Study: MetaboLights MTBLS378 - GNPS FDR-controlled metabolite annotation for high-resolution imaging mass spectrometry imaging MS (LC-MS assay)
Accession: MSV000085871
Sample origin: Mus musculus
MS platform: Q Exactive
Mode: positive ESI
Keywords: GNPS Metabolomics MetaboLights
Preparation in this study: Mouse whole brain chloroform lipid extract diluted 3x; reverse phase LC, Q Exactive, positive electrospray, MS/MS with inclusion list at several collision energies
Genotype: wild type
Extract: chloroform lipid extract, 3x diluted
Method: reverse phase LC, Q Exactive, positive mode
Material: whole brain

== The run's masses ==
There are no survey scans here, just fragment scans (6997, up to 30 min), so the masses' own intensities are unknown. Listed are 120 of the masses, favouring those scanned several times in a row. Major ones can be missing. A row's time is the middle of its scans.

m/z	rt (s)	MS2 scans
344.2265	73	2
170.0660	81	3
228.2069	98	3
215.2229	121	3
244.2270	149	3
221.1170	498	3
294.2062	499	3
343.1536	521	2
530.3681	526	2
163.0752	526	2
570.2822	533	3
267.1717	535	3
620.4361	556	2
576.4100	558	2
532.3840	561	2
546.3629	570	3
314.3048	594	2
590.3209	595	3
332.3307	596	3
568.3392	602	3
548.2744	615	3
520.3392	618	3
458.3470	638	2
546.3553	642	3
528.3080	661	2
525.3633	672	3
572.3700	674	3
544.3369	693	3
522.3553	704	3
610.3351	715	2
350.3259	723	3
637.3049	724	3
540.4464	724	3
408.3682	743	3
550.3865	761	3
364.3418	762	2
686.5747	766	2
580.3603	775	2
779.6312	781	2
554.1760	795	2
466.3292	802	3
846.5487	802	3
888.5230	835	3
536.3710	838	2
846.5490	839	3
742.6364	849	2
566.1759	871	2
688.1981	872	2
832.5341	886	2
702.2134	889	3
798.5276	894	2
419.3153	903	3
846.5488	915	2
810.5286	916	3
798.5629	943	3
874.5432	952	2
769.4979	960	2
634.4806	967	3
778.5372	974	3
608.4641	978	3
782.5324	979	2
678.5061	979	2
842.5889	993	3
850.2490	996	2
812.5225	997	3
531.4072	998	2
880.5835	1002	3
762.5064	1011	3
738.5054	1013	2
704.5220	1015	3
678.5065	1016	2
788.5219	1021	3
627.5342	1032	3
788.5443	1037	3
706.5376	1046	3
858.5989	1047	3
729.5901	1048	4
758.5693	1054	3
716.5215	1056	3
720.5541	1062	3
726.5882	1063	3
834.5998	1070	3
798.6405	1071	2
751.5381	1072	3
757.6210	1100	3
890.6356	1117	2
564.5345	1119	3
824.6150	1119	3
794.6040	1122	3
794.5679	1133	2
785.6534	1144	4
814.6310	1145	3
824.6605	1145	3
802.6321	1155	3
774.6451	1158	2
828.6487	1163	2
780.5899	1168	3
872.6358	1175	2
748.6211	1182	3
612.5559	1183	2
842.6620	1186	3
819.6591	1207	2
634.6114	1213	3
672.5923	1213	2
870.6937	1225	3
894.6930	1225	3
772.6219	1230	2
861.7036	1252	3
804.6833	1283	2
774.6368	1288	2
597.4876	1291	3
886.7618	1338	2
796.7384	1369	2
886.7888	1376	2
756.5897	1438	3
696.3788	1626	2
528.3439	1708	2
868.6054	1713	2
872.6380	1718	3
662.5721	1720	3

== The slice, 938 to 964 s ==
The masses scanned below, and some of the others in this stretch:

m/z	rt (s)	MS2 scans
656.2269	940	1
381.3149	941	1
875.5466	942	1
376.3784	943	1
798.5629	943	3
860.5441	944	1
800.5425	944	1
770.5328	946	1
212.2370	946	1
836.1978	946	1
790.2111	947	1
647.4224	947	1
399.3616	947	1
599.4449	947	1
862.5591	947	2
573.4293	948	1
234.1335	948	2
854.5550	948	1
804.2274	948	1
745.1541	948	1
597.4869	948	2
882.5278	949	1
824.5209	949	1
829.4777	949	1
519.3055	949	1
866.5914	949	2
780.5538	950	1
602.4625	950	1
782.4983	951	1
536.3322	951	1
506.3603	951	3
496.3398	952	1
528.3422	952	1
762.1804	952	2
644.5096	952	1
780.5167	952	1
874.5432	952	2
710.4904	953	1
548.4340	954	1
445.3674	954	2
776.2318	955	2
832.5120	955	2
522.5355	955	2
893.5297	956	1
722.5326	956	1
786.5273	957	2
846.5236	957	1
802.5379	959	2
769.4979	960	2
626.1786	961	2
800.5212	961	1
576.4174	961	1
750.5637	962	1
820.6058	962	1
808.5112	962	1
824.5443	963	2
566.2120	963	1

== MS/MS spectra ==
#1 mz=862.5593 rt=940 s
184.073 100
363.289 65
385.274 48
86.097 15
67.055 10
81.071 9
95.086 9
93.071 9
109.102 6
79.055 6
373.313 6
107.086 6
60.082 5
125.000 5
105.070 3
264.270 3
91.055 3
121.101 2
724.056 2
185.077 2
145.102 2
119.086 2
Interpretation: C48H81NO10P+; most likely C48H80NO10P as [M+H]+. No structure assigned. (p = 0.89). Likely class: Glycerophospholipids.
Fragment ions:
373.313 = C25H41O2+
363.289 = C23H39O3+
125.000 = C2H6O4P+
109.102 = C8H13+
107.086 = C8H11+
95.086 = C7H11+
93.071 = C7H9+
86.097 = C5H12N+
81.071 = C6H9+
79.055 = C6H7+
67.055 = C5H7+
60.082 = C3H10N+

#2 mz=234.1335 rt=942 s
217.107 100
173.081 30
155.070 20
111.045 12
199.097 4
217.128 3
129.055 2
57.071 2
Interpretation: The ion is C10H20NO5+. (p = 1.00).
Fragment ions:
217.107 = C10H17O5+
173.081 = C8H13O4+
155.070 = C8H11O3+
111.045 = C6H7O2+

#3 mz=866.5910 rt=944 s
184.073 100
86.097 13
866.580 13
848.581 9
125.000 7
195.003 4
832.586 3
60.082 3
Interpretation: Tentatively the lipid PC 40:6;O2 (C48H84NO10P, [M+H]+). (p = 0.68).
Fragment ions:
848.581 = C48H83NO9P+
125.000 = C2H6O4P+
86.097 = C5H12N+

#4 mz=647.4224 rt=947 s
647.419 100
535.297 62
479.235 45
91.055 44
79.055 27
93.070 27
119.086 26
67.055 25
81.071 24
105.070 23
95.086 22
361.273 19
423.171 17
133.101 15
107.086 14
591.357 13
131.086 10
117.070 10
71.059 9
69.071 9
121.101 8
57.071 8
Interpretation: Small ions: 133.101 C10H13+, 131.086 C10H11+, 121.101 C9H13+, 119.086 C9H11+, 117.070 C9H9+, 107.086 C8H11+, 105.070 C8H9+, 95.086 C7H11+, 93.070 C7H9+, 91.055 C7H7+, 81.071 C6H9+, 79.055 C6H7+, 69.071 C5H9+, 67.055 C5H7+. Candidate ion formulas, none certain: C30H63O14+, score 0.49. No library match.

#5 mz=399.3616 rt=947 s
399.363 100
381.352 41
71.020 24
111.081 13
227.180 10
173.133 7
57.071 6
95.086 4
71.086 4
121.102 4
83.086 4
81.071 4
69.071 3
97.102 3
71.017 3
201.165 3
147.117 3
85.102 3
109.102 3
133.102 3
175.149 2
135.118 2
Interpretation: The ion is C28H47O+. (p = 0.98). Likely class: Steroids and steroid derivatives.
Fragment ions:
399.363 = C28H47O+ precursor
381.352 = C28H45+
227.180 = C17H23+
201.165 = C15H21+
175.149 = C13H19+
173.133 = C13H17+
147.117 = C11H15+
135.118 = C10H15+
133.102 = C10H13+
121.102 = C9H13+
111.081 = C7H11O+
109.102 = C8H13+
97.102 = C7H13+
95.086 = C7H11+
85.102 = C6H13+
83.086 = C6H11+
81.071 = C6H9+
71.086 = C5H11+
69.071 = C5H9+
57.071 = C4H9+
Candidates for C28H46O [M+H]+, with the chance of each:
22-Dihydroergocalciferol, C=C1CCC(O)CC1=CC=C1CCCC2(C)C1CCC2C(C)CCC(C)C(C)C 0.08
4alpha-methyl-5alpha-cholest-7-en-3-one, CC(C)CCCC(C)C1CCC2C3=CCC4C(C)C(=O)CCC4(C)C3CCC21C 0.06
ergosta-5,7-dien-3betabeta-ol, CC(C)C(C)CCC(C)C1CCC2C3=CC=C4CC(O)CCC4(C)C3CCC21C 0.06
other 0.80

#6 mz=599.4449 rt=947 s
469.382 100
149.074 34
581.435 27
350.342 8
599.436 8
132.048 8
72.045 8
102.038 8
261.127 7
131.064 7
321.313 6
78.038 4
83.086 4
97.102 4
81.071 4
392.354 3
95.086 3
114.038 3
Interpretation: C33H63N2O5S+; most likely C33H62N2O5S as [M+H]+. No structure assigned. (p = 0.88). Likely class: Fatty Acyls.
Fragment ions:
350.342 = C23H44NO+
261.127 = C11H21N2O3S+
149.074 = C5H13N2OS+
132.048 = C5H10NOS+
131.064 = C5H11N2S+
102.038 = C4H8NS+
72.045 = C3H6NO+
Candidates for C33H62N2O5S [M+H]+, with the chance of each:
CCCCCCCCC=CCCCCCCCCCCCC(=O)SCCNC(=O)CCNC(=O)C(O)C(C)(C)CO (in silico) 0.19
other 0.81

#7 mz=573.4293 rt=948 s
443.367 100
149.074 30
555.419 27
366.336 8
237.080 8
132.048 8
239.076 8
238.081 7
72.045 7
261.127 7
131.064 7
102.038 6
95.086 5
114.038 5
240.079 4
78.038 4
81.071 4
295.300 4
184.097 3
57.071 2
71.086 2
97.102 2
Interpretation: C31H61N2O5S+; most likely C31H60N2O5S as [M+H]+. No structure assigned. (p = 0.91). Likely class: Fatty Acyls.
Fragment ions:
443.367 = C25H51N2O2S+
295.300 = C20H39O+
261.127 = C11H21N2O3S+
239.076 = C12H15O3S+
237.080 = C9H17O5S+
149.074 = C5H13N2OS+
132.048 = C5H10NOS+
131.064 = C5H11N2S+
114.038 = C5H8NS+
102.038 = C4H8NS+
95.086 = C7H11+
81.071 = C6H9+
78.038 = C2H8NS+
72.045 = C3H6NO+
Candidates for C31H60N2O5S [M+H]+, with the chance of each:
CCCCCCCCCCCCCCCCCCCC(=O)SCCNC(=O)CCNC(=O)C(O)C(C)(C)CO (in silico) 0.21
other 0.79

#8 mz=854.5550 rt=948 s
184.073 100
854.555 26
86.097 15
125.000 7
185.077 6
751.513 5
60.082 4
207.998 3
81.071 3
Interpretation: Tentatively the lipid PC 38:6;O3 (C46H80NO11P, [M+H]+). (p = 0.63).
Fragment ions:
854.555 = C46H81NO11P+ precursor
751.513 = C39H76O11P+
125.000 = C2H6O4P+
86.097 = C5H12N+
60.082 = C3H10N+

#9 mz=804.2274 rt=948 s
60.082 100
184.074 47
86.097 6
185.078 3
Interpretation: Small ions: 86.097 C5H12N+, 60.082 C3H10N+. Formula: undetermined. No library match.

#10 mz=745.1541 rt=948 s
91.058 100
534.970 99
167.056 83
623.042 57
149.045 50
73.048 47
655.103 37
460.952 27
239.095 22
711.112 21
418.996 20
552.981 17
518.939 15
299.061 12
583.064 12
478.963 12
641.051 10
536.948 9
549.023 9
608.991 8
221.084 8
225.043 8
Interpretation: Formula only (level 4): ion C26H30FN8O15S+; adduct uncertain.
Fragment ions:
711.112 = C25H24FN8O14S+
641.051 = C23H18FN4O15S+
534.970 = C15H8FN4O15S+
478.963 = C12H7N4O15S+
167.056 = C5H11O6+
149.045 = C5H9O5+
91.058 = C4H11S+

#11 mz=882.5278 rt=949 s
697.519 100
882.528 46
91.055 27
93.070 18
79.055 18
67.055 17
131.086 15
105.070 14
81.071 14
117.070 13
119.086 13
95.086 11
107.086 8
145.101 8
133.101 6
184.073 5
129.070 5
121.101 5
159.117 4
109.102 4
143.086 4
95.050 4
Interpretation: Ion formula probably C48H78NNaO10P+. This ion alone may not settle the call. (p = 0.55).
Fragment ions:
882.528 = C48H78NNaO10P+ precursor
159.117 = C12H15+
145.101 = C11H13+
143.086 = C11H11+
133.101 = C10H13+
131.086 = C10H11+
129.070 = C10H9+
121.101 = C9H13+
119.086 = C9H11+
117.070 = C9H9+
109.102 = C8H13+
107.086 = C8H11+
105.070 = C8H9+
95.086 = C7H11+
93.070 = C7H9+
91.055 = C7H7+
81.071 = C6H9+
79.055 = C6H7+
67.055 = C5H7+

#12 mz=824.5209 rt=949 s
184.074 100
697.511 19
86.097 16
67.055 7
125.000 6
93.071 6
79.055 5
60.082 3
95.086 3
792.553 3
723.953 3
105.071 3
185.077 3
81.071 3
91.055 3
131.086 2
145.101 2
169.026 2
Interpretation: Ion formula probably C46H76NNaO8P+. (p = 0.80). Likely class: Glycerophospholipids. This ion alone may not settle the call.
Fragment ions:
93.071 = C7H9+
86.097 = C5H12N+
79.055 = C6H7+
67.055 = C5H7+

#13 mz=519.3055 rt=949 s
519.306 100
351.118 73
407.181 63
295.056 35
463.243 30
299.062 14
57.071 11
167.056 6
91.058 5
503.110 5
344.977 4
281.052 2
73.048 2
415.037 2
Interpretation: Small ions: 57.071 C4H9+. Candidate ion formulas, none certain: C24H49NaO8P+, score 0.49. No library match.

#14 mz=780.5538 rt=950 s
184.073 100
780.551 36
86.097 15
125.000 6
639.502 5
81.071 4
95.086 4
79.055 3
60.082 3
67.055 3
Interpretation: [M+H]+ of PC 36:5, C44H78NO8P (rule-based lipid annotation).
Fragment ions:
780.551 = C44H79NO8P+ precursor
639.502 = C41H67O5+
125.000 = C2H6O4P+
95.086 = C7H11+
86.097 = C5H12N+
81.071 = C6H9+

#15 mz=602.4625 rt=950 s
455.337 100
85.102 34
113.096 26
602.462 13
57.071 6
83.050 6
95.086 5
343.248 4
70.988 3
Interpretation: Ion formula probably C33H64NO8+.

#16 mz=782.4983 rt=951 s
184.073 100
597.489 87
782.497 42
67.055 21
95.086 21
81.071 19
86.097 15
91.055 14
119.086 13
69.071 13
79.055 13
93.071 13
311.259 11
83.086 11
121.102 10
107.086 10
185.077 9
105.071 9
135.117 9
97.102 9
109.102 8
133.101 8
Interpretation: [M+H]+ of PS 36:5, C42H72NO10P (rule-based lipid annotation).
Fragment ions:
782.497 = C42H73NO10P+ precursor
311.259 = C19H35O3+
135.117 = C10H15+
133.101 = C10H13+
121.102 = C9H13+
119.086 = C9H11+
109.102 = C8H13+
107.086 = C8H11+
105.071 = C8H9+
97.102 = C7H13+
95.086 = C7H11+
93.071 = C7H9+
91.055 = C7H7+
83.086 = C6H11+
81.071 = C6H9+
79.055 = C6H7+
69.071 = C5H9+
67.055 = C5H7+

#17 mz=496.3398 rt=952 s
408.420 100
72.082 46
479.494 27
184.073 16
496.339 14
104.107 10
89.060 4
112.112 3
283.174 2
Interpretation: The ion is C24H51NO7P+.

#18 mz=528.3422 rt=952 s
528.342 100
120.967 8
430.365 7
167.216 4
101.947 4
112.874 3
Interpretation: Ion formula probably C26H52NNaO6P+.

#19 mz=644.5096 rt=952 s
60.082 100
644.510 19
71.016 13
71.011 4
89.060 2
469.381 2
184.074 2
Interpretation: Ion formula probably C36H70NO8+.
Fragment ions:
644.510 = C36H70NO8+ precursor
60.082 = C3H10N+

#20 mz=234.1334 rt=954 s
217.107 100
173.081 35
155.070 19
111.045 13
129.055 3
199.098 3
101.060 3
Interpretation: The ion is C10H20NO5+. (p = 1.00).
Fragment ions:
217.107 = C10H17O5+
173.081 = C8H13O4+
155.070 = C8H11O3+
111.045 = C6H7O2+

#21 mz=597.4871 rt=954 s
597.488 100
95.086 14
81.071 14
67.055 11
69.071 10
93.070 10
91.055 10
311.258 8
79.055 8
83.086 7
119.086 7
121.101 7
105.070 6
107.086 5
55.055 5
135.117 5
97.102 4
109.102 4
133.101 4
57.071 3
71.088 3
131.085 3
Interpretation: Ion formula probably C39H65O4+.
Fragment ions:
597.488 = C39H65O4+ precursor
135.117 = C10H15+
133.101 = C10H13+
131.085 = C10H11+
121.101 = C9H13+
119.086 = C9H11+
109.102 = C8H13+
107.086 = C8H11+
105.070 = C8H9+
97.102 = C7H13+
95.086 = C7H11+
93.070 = C7H9+
91.055 = C7H7+
83.086 = C6H11+
81.071 = C6H9+
79.055 = C6H7+
69.071 = C5H9+
67.055 = C5H7+
57.071 = C4H9+
55.055 = C4H7+

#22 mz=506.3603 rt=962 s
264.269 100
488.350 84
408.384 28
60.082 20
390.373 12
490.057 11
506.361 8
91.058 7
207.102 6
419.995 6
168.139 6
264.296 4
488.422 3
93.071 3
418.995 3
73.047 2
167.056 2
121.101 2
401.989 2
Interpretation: Probably CerP 26:1;O2, C26H52NO6P, as [M+H]+. (p = 0.78).
Fragment ions:
506.361 = C26H53NO6P+ precursor
408.384 = C26H50NO2+
264.269 = C18H34N+
207.102 = C12H15O3+
168.139 = C10H18NO+
60.082 = C3H10N+

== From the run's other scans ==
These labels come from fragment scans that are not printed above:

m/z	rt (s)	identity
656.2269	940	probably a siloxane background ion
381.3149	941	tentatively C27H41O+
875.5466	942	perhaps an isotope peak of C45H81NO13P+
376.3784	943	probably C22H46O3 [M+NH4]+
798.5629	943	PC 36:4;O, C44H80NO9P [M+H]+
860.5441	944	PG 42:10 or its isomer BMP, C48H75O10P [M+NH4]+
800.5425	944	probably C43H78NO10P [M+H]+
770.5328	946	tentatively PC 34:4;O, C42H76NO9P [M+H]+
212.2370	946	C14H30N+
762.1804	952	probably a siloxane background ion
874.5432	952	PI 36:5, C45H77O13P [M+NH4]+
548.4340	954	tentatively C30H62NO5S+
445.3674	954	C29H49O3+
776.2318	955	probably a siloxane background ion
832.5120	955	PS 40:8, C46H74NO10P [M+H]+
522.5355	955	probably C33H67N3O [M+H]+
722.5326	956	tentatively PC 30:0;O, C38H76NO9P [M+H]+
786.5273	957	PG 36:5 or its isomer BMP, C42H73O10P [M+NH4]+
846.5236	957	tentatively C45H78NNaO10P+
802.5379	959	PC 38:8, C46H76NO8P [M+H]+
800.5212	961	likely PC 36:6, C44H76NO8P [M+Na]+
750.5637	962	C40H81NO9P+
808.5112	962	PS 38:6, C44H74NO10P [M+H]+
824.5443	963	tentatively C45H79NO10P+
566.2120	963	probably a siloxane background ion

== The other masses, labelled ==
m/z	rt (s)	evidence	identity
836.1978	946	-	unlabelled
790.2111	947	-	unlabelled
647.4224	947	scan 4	unlabelled
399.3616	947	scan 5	C28H47O+
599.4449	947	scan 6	probably C33H62N2O5S [M+H]+
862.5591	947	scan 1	probably C48H80NO10P [M+H]+
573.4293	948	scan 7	probably C31H60N2O5S [M+H]+
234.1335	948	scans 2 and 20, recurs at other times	C10H20NO5+ (perhaps background, or a peak's tail)
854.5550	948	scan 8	tentatively PC 38:6;O3, C46H80NO11P [M+H]+
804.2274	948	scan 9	unlabelled
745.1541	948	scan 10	C26H30FN8O15S+
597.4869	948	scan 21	tentatively C39H65O4+
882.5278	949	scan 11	tentatively C48H78NNaO10P+
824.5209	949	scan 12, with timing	tentatively C46H76NNaO8P+, though it may just be [M+2Na-H]+ of the molecule that gives 780.5538 (PC 36:5)
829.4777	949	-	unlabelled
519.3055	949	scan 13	unlabelled
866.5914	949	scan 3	tentatively PC 40:6;O2, C48H84NO10P [M+H]+
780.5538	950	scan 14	PC 36:5, C44H78NO8P [M+H]+
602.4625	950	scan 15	tentatively C33H64NO8+
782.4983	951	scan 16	PS 36:5, C42H72NO10P [M+H]+
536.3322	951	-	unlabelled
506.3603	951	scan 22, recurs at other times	likely CerP 26:1;O2, C26H52NO6P [M+H]+, often an added standard (perhaps background, or a peak's tail)
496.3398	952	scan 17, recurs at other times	probably C24H51NO7P+ (perhaps background, or a peak's tail)
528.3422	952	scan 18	tentatively C26H52NNaO6P+
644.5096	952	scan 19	tentatively C36H70NO8+
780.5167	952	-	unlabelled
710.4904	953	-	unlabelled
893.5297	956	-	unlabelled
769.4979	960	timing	probably [M+H]+ of the molecule that gives 786.5273 (PG 36:5 or its isomer BMP)
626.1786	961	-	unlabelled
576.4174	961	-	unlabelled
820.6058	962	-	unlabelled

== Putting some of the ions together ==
- At 957 s, 2 masses probably come from one molecule, PG 36:5 or its isomer BMP (C42H73O10P): 786.5273 [M+NH4]+ and 769.4979 [M+H]+.